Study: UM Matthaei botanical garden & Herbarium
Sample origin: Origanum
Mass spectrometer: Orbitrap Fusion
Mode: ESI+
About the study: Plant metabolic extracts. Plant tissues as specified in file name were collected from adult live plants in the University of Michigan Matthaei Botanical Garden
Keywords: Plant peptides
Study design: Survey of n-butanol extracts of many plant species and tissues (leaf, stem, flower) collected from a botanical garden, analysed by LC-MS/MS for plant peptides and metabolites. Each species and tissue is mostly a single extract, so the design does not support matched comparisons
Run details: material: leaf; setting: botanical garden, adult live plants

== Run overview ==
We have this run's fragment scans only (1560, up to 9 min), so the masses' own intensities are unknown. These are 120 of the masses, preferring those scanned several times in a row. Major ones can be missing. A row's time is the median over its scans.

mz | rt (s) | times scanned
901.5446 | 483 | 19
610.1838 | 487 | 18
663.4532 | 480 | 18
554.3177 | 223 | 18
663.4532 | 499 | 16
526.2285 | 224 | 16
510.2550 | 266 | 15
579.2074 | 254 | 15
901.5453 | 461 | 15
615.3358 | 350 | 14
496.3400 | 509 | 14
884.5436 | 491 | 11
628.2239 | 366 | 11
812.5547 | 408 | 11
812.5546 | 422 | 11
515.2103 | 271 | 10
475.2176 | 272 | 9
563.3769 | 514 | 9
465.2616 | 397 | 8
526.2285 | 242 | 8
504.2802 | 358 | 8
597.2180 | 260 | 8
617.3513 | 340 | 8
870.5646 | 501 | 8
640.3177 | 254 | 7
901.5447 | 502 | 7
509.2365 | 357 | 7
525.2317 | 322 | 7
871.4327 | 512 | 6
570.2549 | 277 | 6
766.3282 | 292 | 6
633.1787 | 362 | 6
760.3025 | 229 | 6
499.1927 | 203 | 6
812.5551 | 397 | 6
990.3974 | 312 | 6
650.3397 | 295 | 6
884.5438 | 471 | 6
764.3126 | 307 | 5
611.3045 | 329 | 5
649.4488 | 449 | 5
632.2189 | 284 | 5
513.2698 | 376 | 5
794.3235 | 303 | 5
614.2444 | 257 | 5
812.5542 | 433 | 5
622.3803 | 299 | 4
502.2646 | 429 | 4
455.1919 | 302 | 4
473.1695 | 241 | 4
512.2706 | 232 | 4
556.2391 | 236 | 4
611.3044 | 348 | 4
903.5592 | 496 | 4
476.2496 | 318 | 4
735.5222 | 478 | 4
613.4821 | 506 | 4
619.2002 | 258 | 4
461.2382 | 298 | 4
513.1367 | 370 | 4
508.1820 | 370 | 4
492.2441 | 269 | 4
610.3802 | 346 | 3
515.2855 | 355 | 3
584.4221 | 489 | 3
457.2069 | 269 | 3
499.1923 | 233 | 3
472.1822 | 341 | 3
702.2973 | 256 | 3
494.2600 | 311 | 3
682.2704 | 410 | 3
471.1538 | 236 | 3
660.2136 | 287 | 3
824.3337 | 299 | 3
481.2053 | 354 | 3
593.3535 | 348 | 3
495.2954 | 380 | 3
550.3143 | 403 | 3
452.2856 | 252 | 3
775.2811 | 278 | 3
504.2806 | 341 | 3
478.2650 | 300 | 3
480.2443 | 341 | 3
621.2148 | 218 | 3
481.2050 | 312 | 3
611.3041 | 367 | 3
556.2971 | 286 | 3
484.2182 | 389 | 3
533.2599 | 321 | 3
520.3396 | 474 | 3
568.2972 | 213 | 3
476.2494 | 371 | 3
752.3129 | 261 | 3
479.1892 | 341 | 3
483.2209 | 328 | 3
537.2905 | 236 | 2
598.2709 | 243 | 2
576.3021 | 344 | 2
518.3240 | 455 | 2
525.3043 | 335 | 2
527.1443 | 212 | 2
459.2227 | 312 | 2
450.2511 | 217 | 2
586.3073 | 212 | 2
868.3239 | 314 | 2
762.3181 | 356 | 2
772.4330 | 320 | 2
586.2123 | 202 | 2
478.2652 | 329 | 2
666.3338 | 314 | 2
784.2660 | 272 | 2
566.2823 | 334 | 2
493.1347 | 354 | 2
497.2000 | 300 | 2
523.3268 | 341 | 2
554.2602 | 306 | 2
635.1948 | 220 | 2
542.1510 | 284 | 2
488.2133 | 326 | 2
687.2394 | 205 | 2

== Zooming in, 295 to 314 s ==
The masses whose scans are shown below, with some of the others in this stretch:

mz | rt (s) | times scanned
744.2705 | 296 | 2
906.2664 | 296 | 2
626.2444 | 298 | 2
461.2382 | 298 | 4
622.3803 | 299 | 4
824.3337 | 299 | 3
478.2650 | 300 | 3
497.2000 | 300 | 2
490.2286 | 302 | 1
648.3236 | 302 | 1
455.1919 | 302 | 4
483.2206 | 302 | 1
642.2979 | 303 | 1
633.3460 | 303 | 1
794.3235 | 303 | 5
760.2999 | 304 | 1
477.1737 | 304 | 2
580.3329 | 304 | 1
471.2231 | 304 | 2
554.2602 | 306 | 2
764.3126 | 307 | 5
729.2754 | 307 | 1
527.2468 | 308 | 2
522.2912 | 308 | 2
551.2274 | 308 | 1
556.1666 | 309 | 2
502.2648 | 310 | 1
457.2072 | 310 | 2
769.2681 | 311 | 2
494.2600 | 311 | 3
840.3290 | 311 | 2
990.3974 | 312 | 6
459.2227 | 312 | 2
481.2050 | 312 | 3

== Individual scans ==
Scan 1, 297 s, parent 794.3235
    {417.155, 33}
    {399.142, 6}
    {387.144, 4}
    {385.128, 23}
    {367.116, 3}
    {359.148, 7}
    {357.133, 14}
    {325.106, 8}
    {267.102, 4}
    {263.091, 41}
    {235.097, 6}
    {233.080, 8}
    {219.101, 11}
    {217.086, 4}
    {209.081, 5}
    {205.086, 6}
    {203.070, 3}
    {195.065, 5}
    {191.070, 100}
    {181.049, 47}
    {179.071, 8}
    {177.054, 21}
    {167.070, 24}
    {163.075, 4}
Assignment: Likely formula C38H48O17 ([M+NH4]+, ion C38H52NO17+). Likely class: Lignan glycosides.
Annotated peaks:
  417.155: C22H25O8+
  399.142: C22H23O7+
  387.144: C21H23O7+
  385.128: C21H21O7+
  359.148: C20H23O6+
  357.133: C20H21O6+
  325.106: C19H17O5+
  263.091: C14H15O5+
  235.097: C13H15O4+
  233.080: C13H13O4+
  219.101: C13H15O3+
  209.081: C11H13O4+
  205.086: C12H13O3+
  195.065: C10H11O4+
  191.070: C11H11O3+
  181.049: C9H9O4+
  179.071: C10H11O3+
  177.054: C10H9O3+
  167.070: C9H11O3+

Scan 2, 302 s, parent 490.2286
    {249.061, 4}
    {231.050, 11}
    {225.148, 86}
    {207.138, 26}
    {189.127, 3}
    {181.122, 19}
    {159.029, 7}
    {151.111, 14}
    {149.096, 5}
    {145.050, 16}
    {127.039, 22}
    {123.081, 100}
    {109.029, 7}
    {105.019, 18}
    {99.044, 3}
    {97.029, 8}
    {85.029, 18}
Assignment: Likely formula C22H32O11 ([M+NH4]+, ion C22H36NO11+).
Annotated peaks:
  249.061: C9H13O8+
  231.050: C9H11O7+
  225.148: C13H21O3+
  207.138: C13H19O2+
  181.122: C11H17O2+
  159.029: C6H7O5+
  151.111: C10H15O+
  149.096: C10H13O+
  145.050: C6H9O4+
  123.081: C8H11O+
  109.029: C6H5O2+
  105.019: C3H5O4+
  97.029: C5H5O2+
  85.029: C4H5O2+

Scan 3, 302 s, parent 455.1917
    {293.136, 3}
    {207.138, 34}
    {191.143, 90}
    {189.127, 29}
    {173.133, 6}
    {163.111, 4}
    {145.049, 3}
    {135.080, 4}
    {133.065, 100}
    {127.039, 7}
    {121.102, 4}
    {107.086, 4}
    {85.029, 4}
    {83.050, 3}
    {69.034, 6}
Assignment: Ion formula probably C22H31O10+.
Annotated peaks:
  207.138: C13H19O2+
  191.143: C13H19O+
  189.127: C13H17O+
  173.133: C13H17+
  163.111: C11H15O+
  133.065: C9H9O+
  107.086: C8H11+
  85.029: C4H5O2+
  69.034: C4H5O+

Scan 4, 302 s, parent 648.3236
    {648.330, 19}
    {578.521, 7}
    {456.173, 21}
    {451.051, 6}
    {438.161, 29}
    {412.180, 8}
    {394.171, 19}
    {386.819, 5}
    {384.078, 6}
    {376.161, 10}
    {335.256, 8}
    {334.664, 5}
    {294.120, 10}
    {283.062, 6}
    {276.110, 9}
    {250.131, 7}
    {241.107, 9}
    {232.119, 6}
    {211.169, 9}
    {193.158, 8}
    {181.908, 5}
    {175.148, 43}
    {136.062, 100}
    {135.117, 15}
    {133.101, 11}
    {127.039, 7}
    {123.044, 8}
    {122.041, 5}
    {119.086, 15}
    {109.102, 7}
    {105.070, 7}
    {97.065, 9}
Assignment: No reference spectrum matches. No formula scored well. By mass alone: 135.117 C10H15+, 133.101 C10H13+, 123.044 C7H7O2+, 119.086 C9H11+, 109.102 C8H13+, 105.070 C8H9+, 97.065 C6H9O+.

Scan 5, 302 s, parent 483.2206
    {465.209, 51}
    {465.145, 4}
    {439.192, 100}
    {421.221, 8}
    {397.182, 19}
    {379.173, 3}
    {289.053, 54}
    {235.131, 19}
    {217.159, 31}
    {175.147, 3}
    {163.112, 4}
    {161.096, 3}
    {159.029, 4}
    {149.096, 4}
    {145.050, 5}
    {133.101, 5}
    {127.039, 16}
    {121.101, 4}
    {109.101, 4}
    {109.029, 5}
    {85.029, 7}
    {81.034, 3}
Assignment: The ion is C24H35O10+. A better scan would help confirm this.

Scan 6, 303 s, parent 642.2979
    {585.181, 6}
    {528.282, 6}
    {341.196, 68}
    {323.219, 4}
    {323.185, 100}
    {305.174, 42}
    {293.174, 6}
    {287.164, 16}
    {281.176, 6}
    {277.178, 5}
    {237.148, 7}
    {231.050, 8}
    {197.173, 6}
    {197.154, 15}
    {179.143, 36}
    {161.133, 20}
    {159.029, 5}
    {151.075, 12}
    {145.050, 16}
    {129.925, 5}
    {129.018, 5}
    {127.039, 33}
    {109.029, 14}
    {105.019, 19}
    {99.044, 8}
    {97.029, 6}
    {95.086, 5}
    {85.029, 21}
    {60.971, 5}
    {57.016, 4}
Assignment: Likely formula C27H44O16 ([M+NH4]+, ion C27H48NO16+).
Annotated peaks:
  528.282: C26H42NO10+
  341.196: C18H29O6+
  323.185: C18H27O5+
  305.174: C18H25O4+
  293.174: C17H25O4+
  287.164: C18H23O3+
  281.176: C16H25O4+
  237.148: C14H21O3+
  231.050: C9H11O7+
  197.154: C12H21O2+
  179.143: C12H19O+
  161.133: C12H17+
  159.029: C6H7O5+
  151.075: C9H11O2+
  145.050: C6H9O4+
  129.018: C5H5O4+
  109.029: C6H5O2+
  105.019: C3H5O4+
  99.044: C5H7O2+
  97.029: C5H5O2+
  95.086: C7H11+
  85.029: C4H5O2+

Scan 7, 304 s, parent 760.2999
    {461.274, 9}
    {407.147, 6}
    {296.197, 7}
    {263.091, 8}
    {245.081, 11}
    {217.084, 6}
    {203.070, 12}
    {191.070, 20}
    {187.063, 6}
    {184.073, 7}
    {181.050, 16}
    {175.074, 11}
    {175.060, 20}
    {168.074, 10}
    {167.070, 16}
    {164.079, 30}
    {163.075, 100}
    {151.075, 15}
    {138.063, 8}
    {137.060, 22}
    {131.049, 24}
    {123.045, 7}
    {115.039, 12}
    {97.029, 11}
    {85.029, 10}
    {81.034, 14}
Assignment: Ion formula probably C34H50NO18+. This ion alone may not settle the call.
Annotated peaks:
  461.274: C23H41O9+
  407.147: C24H23O6+
  263.091: C14H15O5+
  245.081: C14H13O4+
  203.070: C12H11O3+
  191.070: C11H11O3+
  181.050: C9H9O4+
  175.060: C7H11O5+
  167.070: C9H11O3+
  163.075: C10H11O2+
  151.075: C9H11O2+
  137.060: C8H9O2+
  131.049: C9H7O+
  123.045: C7H7O2+
  115.039: C5H7O3+
  97.029: C5H5O2+
  85.029: C4H5O2+
  81.034: C5H5O+

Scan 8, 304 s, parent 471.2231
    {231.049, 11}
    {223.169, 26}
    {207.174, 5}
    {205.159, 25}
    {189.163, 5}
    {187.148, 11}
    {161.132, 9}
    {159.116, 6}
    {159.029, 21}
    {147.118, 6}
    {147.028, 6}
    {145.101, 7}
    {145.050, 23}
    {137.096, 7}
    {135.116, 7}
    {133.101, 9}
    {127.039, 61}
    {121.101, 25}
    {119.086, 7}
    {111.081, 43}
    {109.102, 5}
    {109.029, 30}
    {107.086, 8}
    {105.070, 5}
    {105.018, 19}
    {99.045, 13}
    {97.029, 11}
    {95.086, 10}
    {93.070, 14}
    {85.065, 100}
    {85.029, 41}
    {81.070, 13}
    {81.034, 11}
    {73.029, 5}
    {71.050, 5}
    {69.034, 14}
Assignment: The ion is C23H35O10+.
Annotated peaks:
  231.049: C9H11O7+
  223.169: C14H23O2+
  207.174: C14H23O+
  205.159: C14H21O+
  189.163: C14H21+
  187.148: C14H19+
  161.132: C12H17+
  159.116: C12H15+
  159.029: C6H7O5+
  147.118: C11H15+
  145.101: C11H13+
  145.050: C6H9O4+
  137.096: C9H13O+
  135.116: C10H15+
  133.101: C10H13+
  121.101: C9H13+
  119.086: C9H11+
  111.081: C7H11O+
  109.102: C8H13+
  109.029: C6H5O2+
  107.086: C8H11+
  105.070: C8H9+
  105.018: C3H5O4+
  99.045: C5H7O2+
  97.029: C5H5O2+
  95.086: C7H11+
  93.070: C7H9+
  85.065: C5H9O+
  85.029: C4H5O2+
  81.070: C6H9+
  81.034: C5H5O+
  73.029: C3H5O2+
  71.050: C4H7O+
  69.034: C4H5O+

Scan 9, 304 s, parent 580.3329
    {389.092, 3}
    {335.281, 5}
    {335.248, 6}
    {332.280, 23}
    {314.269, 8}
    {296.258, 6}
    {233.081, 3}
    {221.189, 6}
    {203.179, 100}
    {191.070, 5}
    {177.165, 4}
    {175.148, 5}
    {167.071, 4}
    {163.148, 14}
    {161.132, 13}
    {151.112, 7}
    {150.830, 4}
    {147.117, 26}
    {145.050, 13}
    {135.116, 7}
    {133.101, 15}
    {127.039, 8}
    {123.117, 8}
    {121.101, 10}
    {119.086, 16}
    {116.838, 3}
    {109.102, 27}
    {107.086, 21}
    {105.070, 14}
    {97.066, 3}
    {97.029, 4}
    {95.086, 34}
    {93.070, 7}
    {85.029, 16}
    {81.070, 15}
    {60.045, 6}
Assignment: The ion is C27H50NO12+.
Annotated peaks:
  335.281: C18H39O5+
  332.280: C18H38NO4+
  314.269: C18H36NO3+
  296.258: C18H34NO2+
  221.189: C15H25O+
  203.179: C15H23+
  191.070: C11H11O3+
  175.148: C13H19+
  163.148: C12H19+
  161.132: C12H17+
  151.112: C10H15O+
  147.117: C11H15+
  145.050: C6H9O4+
  135.116: C10H15+
  133.101: C10H13+
  123.117: C9H15+
  121.101: C9H13+
  119.086: C9H11+
  109.102: C8H13+
  107.086: C8H11+
  105.070: C8H9+
  95.086: C7H11+
  93.070: C7H9+
  85.029: C4H5O2+
  81.070: C6H9+

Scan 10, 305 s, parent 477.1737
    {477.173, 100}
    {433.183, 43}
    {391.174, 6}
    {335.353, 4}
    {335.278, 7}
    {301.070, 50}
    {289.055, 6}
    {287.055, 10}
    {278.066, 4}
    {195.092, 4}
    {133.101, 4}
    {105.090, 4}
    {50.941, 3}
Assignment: The ion is C22H30NaO10+. A better scan would help confirm this.

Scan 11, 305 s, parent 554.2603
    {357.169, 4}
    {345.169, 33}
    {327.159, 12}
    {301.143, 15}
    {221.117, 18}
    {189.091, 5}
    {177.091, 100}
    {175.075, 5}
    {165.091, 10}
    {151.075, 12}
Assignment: [M+NH4]+ of C27H36O11; a weak lead is COc1ccc(C2Oc3c(OC)cc(CCCO)cc3C2COC2OC(CO)C(O)C(O)C2O)cc1OC or something close to it.
Annotated peaks:
  357.169: C21H25O5+ loss of C6H15NO6
  345.169: C20H25O5+
  327.159: C20H23O4+
  301.143: C18H21O4+
  221.117: C13H17O3+
  189.091: C12H13O2+
  177.091: C11H13O2+
  175.075: C11H11O2+
  165.091: C10H13O2+
  151.075: C9H11O2+

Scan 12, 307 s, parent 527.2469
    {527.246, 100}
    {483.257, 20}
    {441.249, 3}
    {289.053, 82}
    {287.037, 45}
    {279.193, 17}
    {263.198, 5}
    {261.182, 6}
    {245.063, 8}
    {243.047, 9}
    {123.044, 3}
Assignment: Likely formula C24H40O11 ([M+Na]+, ion C24H40NaO11+).
Annotated peaks:
  527.246: precursor
  483.257: C23H40NaO9+ loss of CO2
  289.053: C9H14NaO9+
  287.037: C9H12NaO9+
  279.193: C15H28NaO3+
  263.198: C15H28NaO2+
  261.182: C15H26NaO2+
  245.063: C8H14NaO7+
  243.047: C8H12NaO7+

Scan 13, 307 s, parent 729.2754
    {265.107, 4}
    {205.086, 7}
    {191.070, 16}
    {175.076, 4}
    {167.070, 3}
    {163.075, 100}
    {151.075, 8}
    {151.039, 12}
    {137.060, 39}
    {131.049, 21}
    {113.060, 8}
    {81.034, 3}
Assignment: Ion formula probably C37H45O15+.
Annotated peaks:
  205.086: C12H13O3+
  191.070: C11H11O3+
  175.076: C11H11O2+
  163.075: C10H11O2+
  151.075: C9H11O2+
  151.039: C8H7O3+
  137.060: C8H9O2+
  131.049: C9H7O+
  113.060: C6H9O2+

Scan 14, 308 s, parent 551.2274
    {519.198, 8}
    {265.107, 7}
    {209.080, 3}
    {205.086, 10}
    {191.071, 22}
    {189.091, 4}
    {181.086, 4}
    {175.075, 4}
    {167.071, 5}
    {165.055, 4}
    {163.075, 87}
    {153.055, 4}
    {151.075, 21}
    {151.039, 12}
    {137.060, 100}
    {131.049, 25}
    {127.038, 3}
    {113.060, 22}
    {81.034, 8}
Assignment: Ion formula probably C31H35O9+.
Annotated peaks:
  265.107: C14H17O5+
  205.086: C12H13O3+
  191.071: C11H11O3+
  181.086: C10H13O3+
  175.075: C11H11O2+
  167.071: C9H11O3+
  165.055: C9H9O3+
  163.075: C10H11O2+
  151.075: C9H11O2+
  151.039: C8H7O3+
  137.060: C8H9O2+
  131.049: C9H7O+
  113.060: C6H9O2+
  81.034: C5H5O+

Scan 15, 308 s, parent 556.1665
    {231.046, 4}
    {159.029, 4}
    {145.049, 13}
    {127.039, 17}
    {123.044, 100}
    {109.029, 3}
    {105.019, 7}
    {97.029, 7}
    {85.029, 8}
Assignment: Likely formula C24H26O14 ([M+NH4]+, ion C24H30NO14+).
Annotated peaks:
  145.049: C6H9O4+
  123.044: C7H7O2+
  105.019: C3H5O4+
  97.029: C5H5O2+
  85.029: C4H5O2+

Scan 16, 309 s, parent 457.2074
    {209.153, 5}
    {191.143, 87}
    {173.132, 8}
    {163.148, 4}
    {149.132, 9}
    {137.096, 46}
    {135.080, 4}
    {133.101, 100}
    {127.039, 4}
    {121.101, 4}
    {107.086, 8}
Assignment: The ion is C22H33O10+. Likely class: Fatty Acyls.
Annotated peaks:
  209.153: C13H21O2+
  191.143: C13H19O+
  173.132: C13H17+
  149.132: C11H17+
  137.096: C9H13O+
  135.080: C9H11O+
  133.101: C10H13+
  107.086: C8H11+

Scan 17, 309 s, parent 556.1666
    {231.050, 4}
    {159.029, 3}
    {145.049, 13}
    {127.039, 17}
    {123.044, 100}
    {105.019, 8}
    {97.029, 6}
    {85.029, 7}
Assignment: Likely formula C24H26O14 ([M+NH4]+, ion C24H30NO14+).
Annotated peaks:
  145.049: C6H9O4+
  123.044: C7H7O2+
  105.019: C3H5O4+
  97.029: C5H5O2+
  85.029: C4H5O2+

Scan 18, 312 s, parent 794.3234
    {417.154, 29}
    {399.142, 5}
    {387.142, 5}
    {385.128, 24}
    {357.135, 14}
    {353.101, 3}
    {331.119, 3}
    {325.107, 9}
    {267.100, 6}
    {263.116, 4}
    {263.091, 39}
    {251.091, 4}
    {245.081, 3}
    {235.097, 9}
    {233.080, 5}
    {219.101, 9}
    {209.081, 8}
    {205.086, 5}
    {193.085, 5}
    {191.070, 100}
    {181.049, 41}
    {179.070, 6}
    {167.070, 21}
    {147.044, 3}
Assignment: Likely formula C38H48O17 ([M+NH4]+, ion C38H52NO17+). Likely class: Lignan glycosides.
Annotated peaks:
  417.154: C22H25O8+
  385.128: C21H21O7+
  357.135: C20H21O6+
  325.107: C19H17O5+
  263.091: C14H15O5+
  235.097: C13H15O4+
  233.080: C13H13O4+
  219.101: C13H15O3+
  209.081: C11H13O4+
  205.086: C12H13O3+
  193.085: C11H13O3+
  191.070: C11H11O3+
  181.049: C9H9O4+
  179.070: C10H11O3+
  167.070: C9H11O3+

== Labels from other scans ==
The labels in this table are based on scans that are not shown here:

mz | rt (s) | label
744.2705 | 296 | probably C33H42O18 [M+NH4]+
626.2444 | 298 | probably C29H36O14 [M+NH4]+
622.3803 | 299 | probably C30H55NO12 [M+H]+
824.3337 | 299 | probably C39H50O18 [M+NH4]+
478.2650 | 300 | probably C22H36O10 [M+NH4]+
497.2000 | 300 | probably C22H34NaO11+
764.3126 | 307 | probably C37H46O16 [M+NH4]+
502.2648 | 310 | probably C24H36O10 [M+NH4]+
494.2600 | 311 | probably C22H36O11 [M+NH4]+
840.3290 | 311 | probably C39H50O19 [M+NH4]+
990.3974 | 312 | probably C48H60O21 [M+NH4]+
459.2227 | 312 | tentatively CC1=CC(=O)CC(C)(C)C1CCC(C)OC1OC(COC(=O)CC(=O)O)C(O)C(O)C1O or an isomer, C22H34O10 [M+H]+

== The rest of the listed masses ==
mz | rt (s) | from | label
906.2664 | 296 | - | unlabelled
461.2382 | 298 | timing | probably [M+H]+ of the molecule that gives 478.2650 (C22H36O10)
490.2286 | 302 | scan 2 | probably C22H32O11 [M+NH4]+
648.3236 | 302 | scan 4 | unlabelled
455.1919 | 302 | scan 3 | tentatively C22H31O10+
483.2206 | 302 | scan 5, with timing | probably C24H35O10+, though it may just be [M+Na]+ of the molecule that gives 478.2650 (C22H36O10)
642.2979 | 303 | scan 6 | probably C27H44O16 [M+NH4]+
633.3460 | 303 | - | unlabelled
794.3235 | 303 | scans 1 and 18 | probably C38H48O17 [M+NH4]+
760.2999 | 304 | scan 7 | tentatively C34H50NO18+
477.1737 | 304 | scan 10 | probably C22H30NaO10+
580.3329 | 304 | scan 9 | C27H50NO12+
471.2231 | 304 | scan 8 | C23H35O10+
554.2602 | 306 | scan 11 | tentatively COc1ccc(C2Oc3c(OC)cc(CCCO)cc3C2COC2OC(CO)C(O)C(O)C2O)cc1OC or an isomer, C27H36O11 [M+NH4]+
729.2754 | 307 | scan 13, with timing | probably [M+H-H2O]+ of the molecule that gives 764.3126 (C37H46O16)
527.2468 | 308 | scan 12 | probably C24H40O11 [M+Na]+
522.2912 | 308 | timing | probably [M+NH4]+ of the molecule that gives 527.2468 (C24H40O11)
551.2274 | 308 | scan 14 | tentatively C31H35O9+
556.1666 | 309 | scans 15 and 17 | probably C24H26O14 [M+NH4]+
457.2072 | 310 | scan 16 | C22H33O10+
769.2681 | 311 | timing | probably [M+Na]+ of the molecule that gives 764.3126 (C37H46O16)
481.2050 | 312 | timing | probably [M+Na]+ of the molecule that gives 459.2227 (C22H34O10)

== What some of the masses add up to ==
- At 300 s, 2 masses probably come from one molecule, C22H36O10: 478.2650 [M+NH4]+ and 461.2382 [M+H]+.
- At 307 s, 3 masses probably come from one molecule, C37H46O16: 764.3126 [M+NH4]+, 769.2681 [M+Na]+ and 729.2754 [M+H-H2O]+.
- At 308 s, 2 masses probably come from one molecule, C24H40O11: 527.2468 [M+Na]+ and 522.2912 [M+NH4]+.
- At 312 s, 2 masses probably come from one molecule, tentatively CC1=CC(=O)CC(C)(C)C1CCC(C)OC1OC(COC(=O)CC(=O)O)C(O)C(O)C1O or an isomer (C22H34O10): 459.2227 [M+H]+ and 481.2050 [M+Na]+.